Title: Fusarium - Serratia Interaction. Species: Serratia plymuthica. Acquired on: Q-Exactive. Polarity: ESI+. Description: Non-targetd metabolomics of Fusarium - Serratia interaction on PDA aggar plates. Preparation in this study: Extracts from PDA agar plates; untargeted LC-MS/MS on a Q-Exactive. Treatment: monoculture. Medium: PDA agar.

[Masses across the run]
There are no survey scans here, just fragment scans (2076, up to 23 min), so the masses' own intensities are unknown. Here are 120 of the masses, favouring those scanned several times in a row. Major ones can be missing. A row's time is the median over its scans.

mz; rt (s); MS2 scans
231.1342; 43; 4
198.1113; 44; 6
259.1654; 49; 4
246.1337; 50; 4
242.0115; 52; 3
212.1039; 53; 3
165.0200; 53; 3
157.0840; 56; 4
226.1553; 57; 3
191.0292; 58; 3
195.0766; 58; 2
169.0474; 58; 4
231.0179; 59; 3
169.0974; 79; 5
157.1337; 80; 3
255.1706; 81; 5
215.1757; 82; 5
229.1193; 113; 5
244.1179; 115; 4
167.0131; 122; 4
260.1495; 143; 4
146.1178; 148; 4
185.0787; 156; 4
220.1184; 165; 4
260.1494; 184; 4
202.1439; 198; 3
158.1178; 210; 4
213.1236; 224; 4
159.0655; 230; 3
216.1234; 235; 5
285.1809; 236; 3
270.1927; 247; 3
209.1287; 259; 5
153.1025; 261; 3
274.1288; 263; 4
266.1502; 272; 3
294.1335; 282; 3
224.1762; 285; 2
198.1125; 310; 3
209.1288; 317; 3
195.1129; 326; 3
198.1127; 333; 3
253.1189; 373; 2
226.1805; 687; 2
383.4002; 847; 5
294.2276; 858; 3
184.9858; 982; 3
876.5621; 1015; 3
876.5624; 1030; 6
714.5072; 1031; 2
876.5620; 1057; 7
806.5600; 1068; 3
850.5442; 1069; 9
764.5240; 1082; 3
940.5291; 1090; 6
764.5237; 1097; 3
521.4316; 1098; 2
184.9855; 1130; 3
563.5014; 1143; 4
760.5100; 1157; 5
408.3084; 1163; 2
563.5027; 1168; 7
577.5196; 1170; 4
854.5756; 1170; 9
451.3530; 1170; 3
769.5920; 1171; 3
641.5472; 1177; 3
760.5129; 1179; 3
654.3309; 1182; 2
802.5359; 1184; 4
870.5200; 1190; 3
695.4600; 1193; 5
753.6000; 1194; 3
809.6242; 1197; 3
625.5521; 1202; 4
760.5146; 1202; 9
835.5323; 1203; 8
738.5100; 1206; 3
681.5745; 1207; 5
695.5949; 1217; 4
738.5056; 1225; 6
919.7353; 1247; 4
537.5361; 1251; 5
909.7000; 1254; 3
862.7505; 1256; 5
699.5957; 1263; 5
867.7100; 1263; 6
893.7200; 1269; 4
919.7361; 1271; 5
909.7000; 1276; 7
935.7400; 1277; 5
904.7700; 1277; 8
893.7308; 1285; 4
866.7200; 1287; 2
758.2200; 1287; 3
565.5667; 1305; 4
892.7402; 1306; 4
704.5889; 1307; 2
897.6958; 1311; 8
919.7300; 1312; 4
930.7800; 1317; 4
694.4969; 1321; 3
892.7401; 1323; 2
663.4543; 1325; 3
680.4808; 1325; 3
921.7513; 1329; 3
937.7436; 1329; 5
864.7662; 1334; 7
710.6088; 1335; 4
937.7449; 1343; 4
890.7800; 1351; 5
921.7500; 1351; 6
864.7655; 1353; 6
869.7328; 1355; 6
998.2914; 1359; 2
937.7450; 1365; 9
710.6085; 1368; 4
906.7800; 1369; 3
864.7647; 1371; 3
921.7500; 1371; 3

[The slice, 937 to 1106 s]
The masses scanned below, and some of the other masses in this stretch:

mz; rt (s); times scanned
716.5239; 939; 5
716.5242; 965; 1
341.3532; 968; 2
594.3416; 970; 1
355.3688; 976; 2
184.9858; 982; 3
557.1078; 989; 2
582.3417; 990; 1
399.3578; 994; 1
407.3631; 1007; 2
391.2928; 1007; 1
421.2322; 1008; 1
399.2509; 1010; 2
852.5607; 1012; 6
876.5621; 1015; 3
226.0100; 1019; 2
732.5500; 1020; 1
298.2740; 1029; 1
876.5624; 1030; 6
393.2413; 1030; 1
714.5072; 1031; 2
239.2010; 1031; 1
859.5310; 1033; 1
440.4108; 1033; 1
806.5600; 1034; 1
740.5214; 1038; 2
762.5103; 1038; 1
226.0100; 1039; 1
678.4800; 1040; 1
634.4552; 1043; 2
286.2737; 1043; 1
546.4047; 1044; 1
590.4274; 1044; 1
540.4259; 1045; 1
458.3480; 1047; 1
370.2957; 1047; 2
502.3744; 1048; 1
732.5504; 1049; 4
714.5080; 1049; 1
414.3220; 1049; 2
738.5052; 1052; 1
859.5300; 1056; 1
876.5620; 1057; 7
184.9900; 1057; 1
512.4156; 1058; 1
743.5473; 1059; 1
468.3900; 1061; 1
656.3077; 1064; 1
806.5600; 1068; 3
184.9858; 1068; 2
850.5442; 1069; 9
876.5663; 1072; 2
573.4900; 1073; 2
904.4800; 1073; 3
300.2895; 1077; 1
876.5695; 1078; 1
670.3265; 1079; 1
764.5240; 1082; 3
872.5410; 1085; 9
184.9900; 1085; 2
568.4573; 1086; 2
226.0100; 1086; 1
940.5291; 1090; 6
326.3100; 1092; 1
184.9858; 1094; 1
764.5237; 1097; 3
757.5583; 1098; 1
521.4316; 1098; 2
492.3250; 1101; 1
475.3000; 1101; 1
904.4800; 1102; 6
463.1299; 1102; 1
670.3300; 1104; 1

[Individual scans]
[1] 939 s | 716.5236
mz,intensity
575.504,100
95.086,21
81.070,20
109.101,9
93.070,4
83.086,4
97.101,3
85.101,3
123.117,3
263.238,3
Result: Fragments are those of a phosphatidylethanolamine. Mass fits PE 34:2, C39H74NO8P, as [M+H]+.
Peaks: 81.070: C6H9+; 93.070: C7H9+; 95.086: C7H11+; 109.101: C8H13+; 575.504: C37H67O4+

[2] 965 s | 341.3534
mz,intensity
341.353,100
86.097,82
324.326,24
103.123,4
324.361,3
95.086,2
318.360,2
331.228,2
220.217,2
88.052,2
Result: Ion C21H45N2O+, likely [M+H]+ of C21H44N2O; structure open. (p = 0.97). Likely class: Fatty Acyls.
Ranked candidates for C21H44N2O [M+H]+: N-(5-aminopentyl)hexadecanamide, CCCCCCCCCCCCCCCC(=O)NCCCCCN (in silico): 0.11; something else: 0.89
Peaks: 86.097: C5H12N+; 103.123: C5H15N2+; 324.326: C21H42NO+ (NH3 lost); 341.353: C21H45N2O+ (precursor)

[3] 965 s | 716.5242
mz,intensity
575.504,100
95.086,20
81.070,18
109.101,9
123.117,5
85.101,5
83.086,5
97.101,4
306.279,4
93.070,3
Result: PE 34:2, C39H74NO8P, [M+H]+; phosphatidylethanolamine by its class-specific fragments. Only the total of carbons and double bonds is known.
Peaks: 81.070: C6H9+; 83.086: C6H11+; 85.101: C6H13+; 95.086: C7H11+; 97.101: C7H13+; 109.101: C8H13+; 123.117: C9H15+; 575.504: C37H67O4+

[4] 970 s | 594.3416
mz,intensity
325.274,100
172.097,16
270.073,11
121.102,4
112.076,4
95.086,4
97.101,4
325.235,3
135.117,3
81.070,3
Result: Ion C28H53NO10P+, likely [M+H]+ of C28H52NO10P; structure open. (p = 0.97).
Ranked candidates for C28H52NO10P [M+H]+: CCCCCCCC=CCCCCCCCC(=O)OCC(O)COP(=O)(O)OCC(NC(=O)CCCC)C(=O)O: 0.48; CCCCCCCC=CCCCCCCCC(=O)OCC(O)COP(=O)(O)OCCNC(=O)CCCCC(=O)O (in silico): 0.04; something else: 0.48
Peaks: 172.097: C8H14NO3+; 270.073: C8H17NO7P+; 325.274: C20H37O3+

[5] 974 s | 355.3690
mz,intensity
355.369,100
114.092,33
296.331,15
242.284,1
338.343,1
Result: Ion formula C22H47N2O+; adduct and structure open. (p = 1.00).
Peaks: 114.092: C6H12NO+; 296.331: C20H42N+ (C2H5NO lost); 355.369: C22H47N2O+ (precursor)

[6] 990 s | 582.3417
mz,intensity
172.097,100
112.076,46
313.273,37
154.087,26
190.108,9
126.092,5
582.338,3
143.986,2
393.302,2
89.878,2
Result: Ion formula C27H53NO10P+; adduct and structure open. (p = 0.96). Likely class: Glycerophospholipids.
Peaks: 112.076: C6H10NO+; 126.092: C7H12NO+; 154.087: C8H12NO2+; 172.097: C8H14NO3+; 190.108: C8H16NO4+; 313.273: C19H37O3+; 582.338: C27H53NO10P+ (precursor)

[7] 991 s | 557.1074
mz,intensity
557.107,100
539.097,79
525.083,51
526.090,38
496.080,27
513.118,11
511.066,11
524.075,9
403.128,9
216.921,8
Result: Ion formula C30H21O11+; adduct and structure open. (p = 0.91).
Peaks: 496.080: C28H16O9+•; 511.066: C28H15O10+ (C2H6O lost); 513.118: C29H21O9+ (CO2 lost); 524.075: C29H16O10+•; 525.083: C29H17O10+ (CH4O lost); 526.090: C29H18O10+•; 539.097: C30H19O10+ (H2O lost); 557.107: C30H21O11+ (precursor)

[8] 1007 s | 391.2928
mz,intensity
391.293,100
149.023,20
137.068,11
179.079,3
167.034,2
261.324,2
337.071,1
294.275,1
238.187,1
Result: Ion formula C21H40N2NaO3+; adduct and structure open.

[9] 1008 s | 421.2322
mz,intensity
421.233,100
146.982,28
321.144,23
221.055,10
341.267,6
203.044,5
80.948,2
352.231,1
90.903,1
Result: Ion C18H39NaO7P+, likely [M+Na]+ of C18H39O7P; structure open. (p = 0.99).
Ranked candidates for C18H39O7P [M+Na]+: Tri(butoxyethyl)phosphate, CCCCOCCOP(=O)(OCCOCCCC)OCCOCCCC: 0.17; something else: 0.83
Peaks: 146.982: C2H5NaO4P+; 203.044: C6H13NaO4P+; 221.055: C6H15NaO5P+; 321.144: C12H27NaO6P+; 341.267: C18H38NaO4+ (HPO3 lost); 421.233: C18H39NaO7P+ (precursor)

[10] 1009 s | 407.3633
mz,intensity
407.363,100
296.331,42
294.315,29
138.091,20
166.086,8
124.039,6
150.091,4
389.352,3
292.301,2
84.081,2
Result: Ion C25H47N2O2+, likely [M+H]+ of C25H46N2O2; structure open. (p = 0.85).
Ranked candidates for C25H46N2O2 [M+H]+: CCCCCCCCCCCCCCCCNCCCCNc1c(C)c(=O)c1=O (in silico): 0.13; something else: 0.87
Peaks: 84.081: C5H10N+; 124.039: C6H6NO2+; 138.091: C8H12NO+; 150.091: C9H12NO+; 166.086: C9H12NO2+; 292.301: C20H38N+; 294.315: C20H40N+; 296.331: C20H42N+; 389.352: C25H45N2O+ (H2O lost); 407.363: C25H47N2O2+ (precursor)

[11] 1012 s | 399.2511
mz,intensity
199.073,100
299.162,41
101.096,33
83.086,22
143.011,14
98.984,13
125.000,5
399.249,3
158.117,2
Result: Comes out with scan 9, and together they fit one molecule, C18H39O7P, as [M+Na]+ there and [M+H]+ here. Neutral formula C18H39O7P ([M+H]+); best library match Tri(butoxyethyl)phosphate, SMILES CCCCOCCOP(=O)(OCCOCCCC)OCCOCCCC.
Peaks: 83.086: C6H11+; 98.984: H4O4P+; 101.096: C6H13O+ from *CCOCCCC; 125.000: C2H6O4P+; 143.011: C2H8O5P+; 199.073: C6H16O5P+; 299.162: C12H28O6P+ from *OP(=O)(OCCOCCCC)OCCOCCCC; 399.249: C18H40O7P+ (precursor)

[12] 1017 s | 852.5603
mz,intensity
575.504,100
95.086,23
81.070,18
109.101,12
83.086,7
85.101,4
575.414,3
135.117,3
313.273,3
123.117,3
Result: Lipid: PI 34:2 (C43H79O13P, [M+NH4]+).
Peaks: 81.070: C6H9+; 83.086: C6H11+; 85.101: C6H13+; 95.086: C7H11+; 109.101: C8H13+; 575.504: C37H67O4+

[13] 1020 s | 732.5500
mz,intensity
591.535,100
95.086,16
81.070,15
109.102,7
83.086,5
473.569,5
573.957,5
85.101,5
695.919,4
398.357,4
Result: Ion formula probably C40H79NO8P+. This scan alone may not settle the call. (p = 0.68).
Peaks: 81.070: C6H9+; 83.086: C6H11+; 85.101: C6H13+; 95.086: C7H11+; 109.102: C8H13+; 591.535: C38H71O4+

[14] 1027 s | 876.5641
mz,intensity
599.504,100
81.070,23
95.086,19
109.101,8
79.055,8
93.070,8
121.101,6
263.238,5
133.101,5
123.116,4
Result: phosphatidylinositol; PI 36:4; C45H79O13P; [M+NH4]+.
Peaks: 79.055: C6H7+; 81.070: C6H9+; 93.070: C7H9+; 95.086: C7H11+; 109.101: C8H13+; 121.101: C9H13+; 123.116: C9H15+; 133.101: C10H13+; 263.238: C18H31O+; 599.504: C39H67O4+

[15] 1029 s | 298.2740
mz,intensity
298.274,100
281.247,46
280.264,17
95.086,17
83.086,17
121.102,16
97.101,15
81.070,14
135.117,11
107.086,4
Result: A weak lead: NAE 16:1, C18H35NO2, [M+H]+. (p = 0.95).
Peaks: 81.070: C6H9+; 83.086: C6H11+; 95.086: C7H11+; 97.101: C7H13+; 107.086: C8H11+; 121.102: C9H13+; 135.117: C10H15+; 280.264: C18H34NO+ (H2O lost); 281.247: C18H33O2+ (NH3 lost); 298.274: C18H36NO2+ (precursor)

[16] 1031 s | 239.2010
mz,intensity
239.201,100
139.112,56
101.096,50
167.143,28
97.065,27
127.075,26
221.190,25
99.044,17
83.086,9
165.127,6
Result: Ion formula C15H27O2+; adduct and structure open. (p = 1.00).
Peaks: 83.086: C6H11+; 97.065: C6H9O+; 99.044: C5H7O2+; 101.096: C6H13O+; 127.075: C7H11O2+; 139.112: C9H15O+; 165.127: C11H17O+ (C4H10O lost); 167.143: C11H19O+ (C4H8O lost); 221.190: C15H25O+ (H2O lost); 239.201: C15H27O2+ (precursor)

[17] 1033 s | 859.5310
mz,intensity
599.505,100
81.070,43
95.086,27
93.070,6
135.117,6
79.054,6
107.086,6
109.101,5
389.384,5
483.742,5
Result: Ion C45H80O13P+, likely [M+H]+ of C45H79O13P; structure open. (p = 0.73).
Peaks: 79.054: C6H7+; 81.070: C6H9+; 93.070: C7H9+; 95.086: C7H11+; 107.086: C8H11+; 109.101: C8H13+; 135.117: C10H15+; 599.505: C39H67O4+

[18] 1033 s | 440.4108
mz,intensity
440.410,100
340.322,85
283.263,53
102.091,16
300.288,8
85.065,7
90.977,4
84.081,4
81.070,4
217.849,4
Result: Ion C27H54NO3+, likely [M+H]+ of C27H53NO3; structure open. (p = 0.96). Likely class: Fatty Acyls.
Ranked candidates for C27H53NO3 [M+H]+: CCCCCCCCCCCCCCCC(=O)OCCN1C(C)(C)CC(O)CC1(C)C (in silico): 0.20; something else: 0.80
Peaks: 81.070: C6H9+; 84.081: C5H10N+; 85.065: C5H9O+; 102.091: C5H12NO+; 283.263: C18H35O2+; 340.322: C21H42NO2+; 440.410: C27H54NO3+ (precursor)

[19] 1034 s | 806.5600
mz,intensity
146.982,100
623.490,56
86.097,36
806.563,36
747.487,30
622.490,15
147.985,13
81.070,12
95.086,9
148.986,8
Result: Probably PC 36:4, C44H80NO8P, as [M+Na]+. The selected precursor is its M+2 isotope peak. (p = 0.72)

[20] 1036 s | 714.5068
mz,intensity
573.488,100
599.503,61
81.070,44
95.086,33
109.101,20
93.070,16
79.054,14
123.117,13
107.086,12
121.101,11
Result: Lipid: PE 34:3 (C39H72NO8P, [M+H]+).
Peaks: 79.054: C6H7+; 81.070: C6H9+; 93.070: C7H9+; 95.086: C7H11+; 107.086: C8H11+; 109.101: C8H13+; 121.101: C9H13+; 123.117: C9H15+; 573.488: C37H65O4+

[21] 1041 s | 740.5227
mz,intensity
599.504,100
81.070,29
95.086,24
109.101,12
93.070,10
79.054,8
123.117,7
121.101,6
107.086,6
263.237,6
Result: phosphatidylethanolamine; PE 36:4; C41H74NO8P; [M+H]+.
Peaks: 79.054: C6H7+; 81.070: C6H9+; 93.070: C7H9+; 95.086: C7H11+; 107.086: C8H11+; 109.101: C8H13+; 121.101: C9H13+; 123.117: C9H15+; 263.237: C18H31O+; 599.504: C39H67O4+

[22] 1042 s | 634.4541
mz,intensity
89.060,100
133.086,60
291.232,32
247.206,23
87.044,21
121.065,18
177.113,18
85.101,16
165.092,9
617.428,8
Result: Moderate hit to Nonoxynol-9, C(COCCOCCOCCO)OCCOCCOCCOCCOCCOc1ccc(CCCCCCCCC)cc1; C33H60O10 as [M+NH4]+. The formula is firmer than the structure.
Peaks: 85.101: C6H13+; 87.044: C4H7O2+; 89.060: C4H9O2+; 121.065: C8H9O+; 133.086: C6H13O3+; 165.092: C10H13O2+; 177.113: C8H17O4+; 247.206: C17H27O+; 291.232: C19H31O2+; 617.428: C33H61O10+ (NH3 lost)

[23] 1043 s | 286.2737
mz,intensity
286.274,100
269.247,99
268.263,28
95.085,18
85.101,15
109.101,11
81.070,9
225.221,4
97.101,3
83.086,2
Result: [M+H]+ of C17H35NO2; probably Pentadecanoyl Ethanolamide, CCCCCCCCCCCCCCC(=O)NCCO or a near isomer. (p = 0.84).
Ranked candidates for C17H35NO2 [M+H]+: Pentadecanoyl Ethanolamide, CCCCCCCCCCCCCCC(=O)NCCO: 0.13; something else: 0.87
Peaks: 81.070: C6H9+; 85.101: C6H13+; 95.085: C7H11+; 109.101: C8H13+; 225.221: C15H29O+ (C2H7NO lost); 268.263: C17H34NO+ (H2O lost); 269.247: C17H33O2+ (NH3 lost); 286.274: C17H36NO2+ (precursor)

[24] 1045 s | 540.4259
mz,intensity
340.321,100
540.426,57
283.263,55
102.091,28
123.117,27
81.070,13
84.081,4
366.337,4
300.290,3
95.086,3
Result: Ion formula C31H58NO6+; adduct and structure open. (p = 0.99).
Peaks: 81.070: C6H9+; 84.081: C5H10N+; 102.091: C5H12NO+; 123.117: C9H15+; 283.263: C18H35O2+; 340.321: C21H42NO2+; 540.426: C31H58NO6+ (precursor)

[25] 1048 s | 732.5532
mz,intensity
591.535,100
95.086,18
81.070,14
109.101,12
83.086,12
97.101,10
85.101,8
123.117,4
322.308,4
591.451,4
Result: [M+H]+ of PE 35:1, C40H78NO8P (rule-based lipid annotation).
Peaks: 81.070: C6H9+; 83.086: C6H11+; 85.101: C6H13+; 95.086: C7H11+; 97.101: C7H13+; 109.101: C8H13+; 123.117: C9H15+; 591.535: C38H71O4+

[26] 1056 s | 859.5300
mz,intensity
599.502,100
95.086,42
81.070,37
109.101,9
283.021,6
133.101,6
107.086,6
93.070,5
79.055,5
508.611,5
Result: Ion C45H80O13P+, likely [M+H]+ of C45H79O13P; structure open. (p = 0.73).
Peaks: 79.055: C6H7+; 81.070: C6H9+; 93.070: C7H9+; 95.086: C7H11+; 107.086: C8H11+; 109.101: C8H13+; 133.101: C10H13+; 283.021: C8H12O9P+; 599.502: C39H67O4+

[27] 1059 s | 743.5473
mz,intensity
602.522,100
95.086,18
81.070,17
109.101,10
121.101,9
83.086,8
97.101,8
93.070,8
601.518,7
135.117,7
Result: Low-mass fragments fit 135.117 C10H15+, 121.101 C9H13+, 109.101 C8H13+, 97.101 C7H13+, 95.086 C7H11+, 93.070 C7H9+, 83.086 C6H11+, 81.070 C6H9+.

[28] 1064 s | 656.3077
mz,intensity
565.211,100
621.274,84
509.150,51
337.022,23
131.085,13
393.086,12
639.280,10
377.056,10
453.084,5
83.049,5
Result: Mass differences fit NH3 to 639.280. Low-mass fragments fit 131.085 C10H11+, 83.049 C5H7O+.

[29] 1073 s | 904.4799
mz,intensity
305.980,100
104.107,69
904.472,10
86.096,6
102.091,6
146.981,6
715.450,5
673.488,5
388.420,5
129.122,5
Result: Low-mass fragments fit 104.107 C5H14NO+, 86.096 C5H12N+. Commonly read as 104.107 (choline), though other structures fit.

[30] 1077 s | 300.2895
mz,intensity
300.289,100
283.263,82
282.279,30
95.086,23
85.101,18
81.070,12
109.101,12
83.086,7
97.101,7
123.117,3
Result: [M+H]+ of C18H37NO2; probably Palmitoylethanolamide, CCCCCCCCCCCCCCCC(=O)NCCO or a near isomer. (p = 0.76).
Peaks: 81.070: C6H9+; 83.086: C6H11+; 85.101: C6H13+; 95.086: C7H11+; 97.101: C7H13+; 109.101: C8H13+; 282.279: C18H36NO+ (H2O lost); 283.263: C18H35O2+ (NH3 lost); 300.289: C18H38NO2+ (precursor)

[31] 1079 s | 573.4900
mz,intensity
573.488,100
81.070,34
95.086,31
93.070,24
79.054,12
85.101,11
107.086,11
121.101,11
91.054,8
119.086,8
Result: Formula candidates: C37H65O4+, score 0.55. If right, neutral C37H64O4, [M+H]+. Assuming C37H65O4+: assigned ions: 121.101 C9H13+, 119.086 C9H11+, 107.086 C8H11+, 95.086 C7H11+, 93.070 C7H9+, 91.054 C7H7+, 85.101 C6H13+, 81.070 C6H9+, 79.054 C6H7+.

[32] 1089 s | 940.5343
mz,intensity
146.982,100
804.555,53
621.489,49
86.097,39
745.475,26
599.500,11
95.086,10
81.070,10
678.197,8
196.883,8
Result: Low-mass fragments fit 95.086 C7H11+, 86.097 C5H12N+, 81.070 C6H9+. Commonly read as 86.097 (leucine or isoleucine immonium), though other structures fit.

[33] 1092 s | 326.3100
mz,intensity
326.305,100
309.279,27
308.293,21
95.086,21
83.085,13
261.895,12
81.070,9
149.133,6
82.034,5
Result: Low-mass fragments fit 95.086 C7H11+, 83.085 C6H11+, 81.070 C6H9+.

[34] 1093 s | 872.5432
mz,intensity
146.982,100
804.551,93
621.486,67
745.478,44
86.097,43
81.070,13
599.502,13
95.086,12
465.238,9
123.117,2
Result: Low-mass fragments fit 95.086 C7H11+, 86.097 C5H12N+, 81.070 C6H9+. Commonly read as 86.097 (leucine or isoleucine immonium), though other structures fit.

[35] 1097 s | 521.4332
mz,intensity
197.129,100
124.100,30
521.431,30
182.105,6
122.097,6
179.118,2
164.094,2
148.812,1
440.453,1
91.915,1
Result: Low-mass fragments fit 122.097 C8H12N+. Formula candidates: C31H57N2O4+, score 0.16.

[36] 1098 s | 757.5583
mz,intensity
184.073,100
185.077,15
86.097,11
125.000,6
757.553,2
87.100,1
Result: Probably PC 34:3, C42H78NO8P, as [M+H]+. The selected precursor is its M+1 isotope peak. (p = 0.85)

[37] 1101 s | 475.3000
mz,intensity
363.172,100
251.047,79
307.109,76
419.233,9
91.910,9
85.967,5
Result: [M+H]+ of C28H43O4P; best candidate, uncertain: bis(2,4-ditert-butylphenyl) hydrogen phosphate, CC(C)(C)c1ccc(OP(=O)(O)Oc2ccc(C(C)(C)C)cc2C(C)(C)C)c(C(C)(C)C)c1. (p = 0.59). Likely class: Organic phosphoric acids and derivatives.
Ranked candidates for C28H43O4P [M+H]+: bis(2,4-ditert-butylphenyl) hydrogen phosphate, CC(C)(C)c1ccc(OP(=O)(O)Oc2ccc(C(C)(C)C)cc2C(C)(C)C)c(C(C)(C)C)c1: 0.59; something else: 0.41
Peaks: 251.047: C12H12O4P+; 307.109: C16H20O4P+; 363.172: C20H28O4P+; 419.233: C24H36O4P+ (C4H8 lost)

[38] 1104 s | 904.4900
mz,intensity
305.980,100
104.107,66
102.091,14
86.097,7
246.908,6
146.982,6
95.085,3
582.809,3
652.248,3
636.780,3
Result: Low-mass fragments fit 104.107 C5H14NO+, 102.091 C5H12NO+, 86.097 C5H12N+. Commonly read as 104.107 (choline), though other structures fit.

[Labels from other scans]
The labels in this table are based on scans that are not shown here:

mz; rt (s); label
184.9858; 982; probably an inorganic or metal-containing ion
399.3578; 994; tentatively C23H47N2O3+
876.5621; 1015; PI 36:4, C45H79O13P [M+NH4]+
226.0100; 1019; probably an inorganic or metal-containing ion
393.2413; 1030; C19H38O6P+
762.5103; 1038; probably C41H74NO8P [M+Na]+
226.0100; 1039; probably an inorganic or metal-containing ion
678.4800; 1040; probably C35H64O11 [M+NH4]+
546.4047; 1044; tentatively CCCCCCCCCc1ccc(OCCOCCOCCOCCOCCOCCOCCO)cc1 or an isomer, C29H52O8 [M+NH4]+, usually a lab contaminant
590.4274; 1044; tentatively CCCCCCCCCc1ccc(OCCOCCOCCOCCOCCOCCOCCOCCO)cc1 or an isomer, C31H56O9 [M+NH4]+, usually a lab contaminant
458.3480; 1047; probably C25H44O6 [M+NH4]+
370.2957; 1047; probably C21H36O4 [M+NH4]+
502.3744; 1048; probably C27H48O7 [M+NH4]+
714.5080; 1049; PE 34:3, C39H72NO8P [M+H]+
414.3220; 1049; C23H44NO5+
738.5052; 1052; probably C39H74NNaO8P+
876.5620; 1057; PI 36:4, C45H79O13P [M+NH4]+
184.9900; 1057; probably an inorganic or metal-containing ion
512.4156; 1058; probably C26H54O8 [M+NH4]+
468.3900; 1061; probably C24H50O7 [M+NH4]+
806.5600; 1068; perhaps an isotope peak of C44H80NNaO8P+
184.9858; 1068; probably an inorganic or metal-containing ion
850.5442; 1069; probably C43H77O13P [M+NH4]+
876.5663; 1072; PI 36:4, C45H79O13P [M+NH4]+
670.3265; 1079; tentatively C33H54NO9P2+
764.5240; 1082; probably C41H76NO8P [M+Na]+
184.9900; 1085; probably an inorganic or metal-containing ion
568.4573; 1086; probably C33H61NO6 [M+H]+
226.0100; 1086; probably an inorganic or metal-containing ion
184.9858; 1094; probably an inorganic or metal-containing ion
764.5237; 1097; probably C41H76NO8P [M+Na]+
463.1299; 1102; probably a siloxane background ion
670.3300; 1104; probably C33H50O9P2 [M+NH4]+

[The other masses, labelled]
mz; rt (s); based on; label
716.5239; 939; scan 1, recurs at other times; PE 34:2, C39H74NO8P [M+H]+ (perhaps background, or a peak's tail)
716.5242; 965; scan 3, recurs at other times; PE 34:2, C39H74NO8P [M+H]+ (perhaps background, or a peak's tail)
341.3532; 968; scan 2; probably C21H44N2O [M+H]+
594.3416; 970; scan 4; probably C28H52NO10P [M+H]+
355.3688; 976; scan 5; C22H47N2O+
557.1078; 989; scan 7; C30H21O11+
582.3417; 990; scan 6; C27H53NO10P+
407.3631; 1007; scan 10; probably C25H46N2O2 [M+H]+
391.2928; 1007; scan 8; probably C21H40N2NaO3+
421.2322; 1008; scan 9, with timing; probably [M+Na]+ of the molecule that gives 399.2509 (putatively Tri(butoxyethyl)phosphate), usually a lab contaminant
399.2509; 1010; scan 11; putatively Tri(butoxyethyl)phosphate, C18H39O7P [M+H]+, usually a lab contaminant
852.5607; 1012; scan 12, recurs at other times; PI 34:2, C43H79O13P [M+NH4]+ (perhaps background, or a peak's tail)
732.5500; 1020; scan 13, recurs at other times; tentatively C40H79NO8P+ (perhaps background, or a peak's tail)
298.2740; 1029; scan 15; tentatively NAE 16:1, C18H35NO2 [M+H]+
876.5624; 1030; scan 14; PI 36:4, C45H79O13P [M+NH4]+
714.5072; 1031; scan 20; PE 34:3, C39H72NO8P [M+H]+
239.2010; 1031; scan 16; C15H27O2+
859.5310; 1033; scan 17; probably C45H79O13P [M+H]+
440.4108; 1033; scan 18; probably C27H53NO3 [M+H]+
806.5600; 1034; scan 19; perhaps an isotope peak of C44H80NNaO8P+
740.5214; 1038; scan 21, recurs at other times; PE 36:4, C41H74NO8P [M+H]+ (perhaps background, or a peak's tail)
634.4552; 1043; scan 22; tentatively Nonoxynol-9 or an isomer, C33H60O10 [M+NH4]+, usually a lab contaminant
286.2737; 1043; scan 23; likely Pentadecanoyl Ethanolamide or an isomer, C17H35NO2 [M+H]+
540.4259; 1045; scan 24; C31H58NO6+
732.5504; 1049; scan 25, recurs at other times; PE 35:1, C40H78NO8P [M+H]+ (perhaps background, or a peak's tail)
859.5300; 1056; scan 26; probably C45H79O13P [M+H]+
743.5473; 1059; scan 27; no label
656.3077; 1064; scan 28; no label
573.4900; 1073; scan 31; no label
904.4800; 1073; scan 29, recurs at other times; no label (perhaps background, or a peak's tail)
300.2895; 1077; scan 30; likely Palmitoylethanolamide or an isomer, C18H37NO2 [M+H]+
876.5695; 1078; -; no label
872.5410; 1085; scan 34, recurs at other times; no label (perhaps background, or a peak's tail)
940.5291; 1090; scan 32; no label
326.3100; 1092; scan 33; no label
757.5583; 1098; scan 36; perhaps an isotope peak of C42H79NO8P+
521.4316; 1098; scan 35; no label
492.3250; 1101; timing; probably [M+NH4]+ of the molecule that gives 475.3000 (C28H43O4P), usually a lab contaminant
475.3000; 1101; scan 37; tentatively bis(2,4-ditert-butylphenyl) hydrogen phosphate, C28H43O4P [M+H]+, usually a lab contaminant
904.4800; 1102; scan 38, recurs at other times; no label (perhaps background, or a peak's tail)

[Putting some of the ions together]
- At 1010 s, 2 masses probably come from one molecule, putatively Tri(butoxyethyl)phosphate (C18H39O7P), usually a lab contaminant: 399.2509 [M+H]+ and 421.2322 [M+Na]+.
- At 1101 s, 2 masses probably come from one molecule, tentatively bis(2,4-ditert-butylphenyl) hydrogen phosphate (C28H43O4P), usually a lab contaminant: 475.3000 [M+H]+ and 492.3250 [M+NH4]+.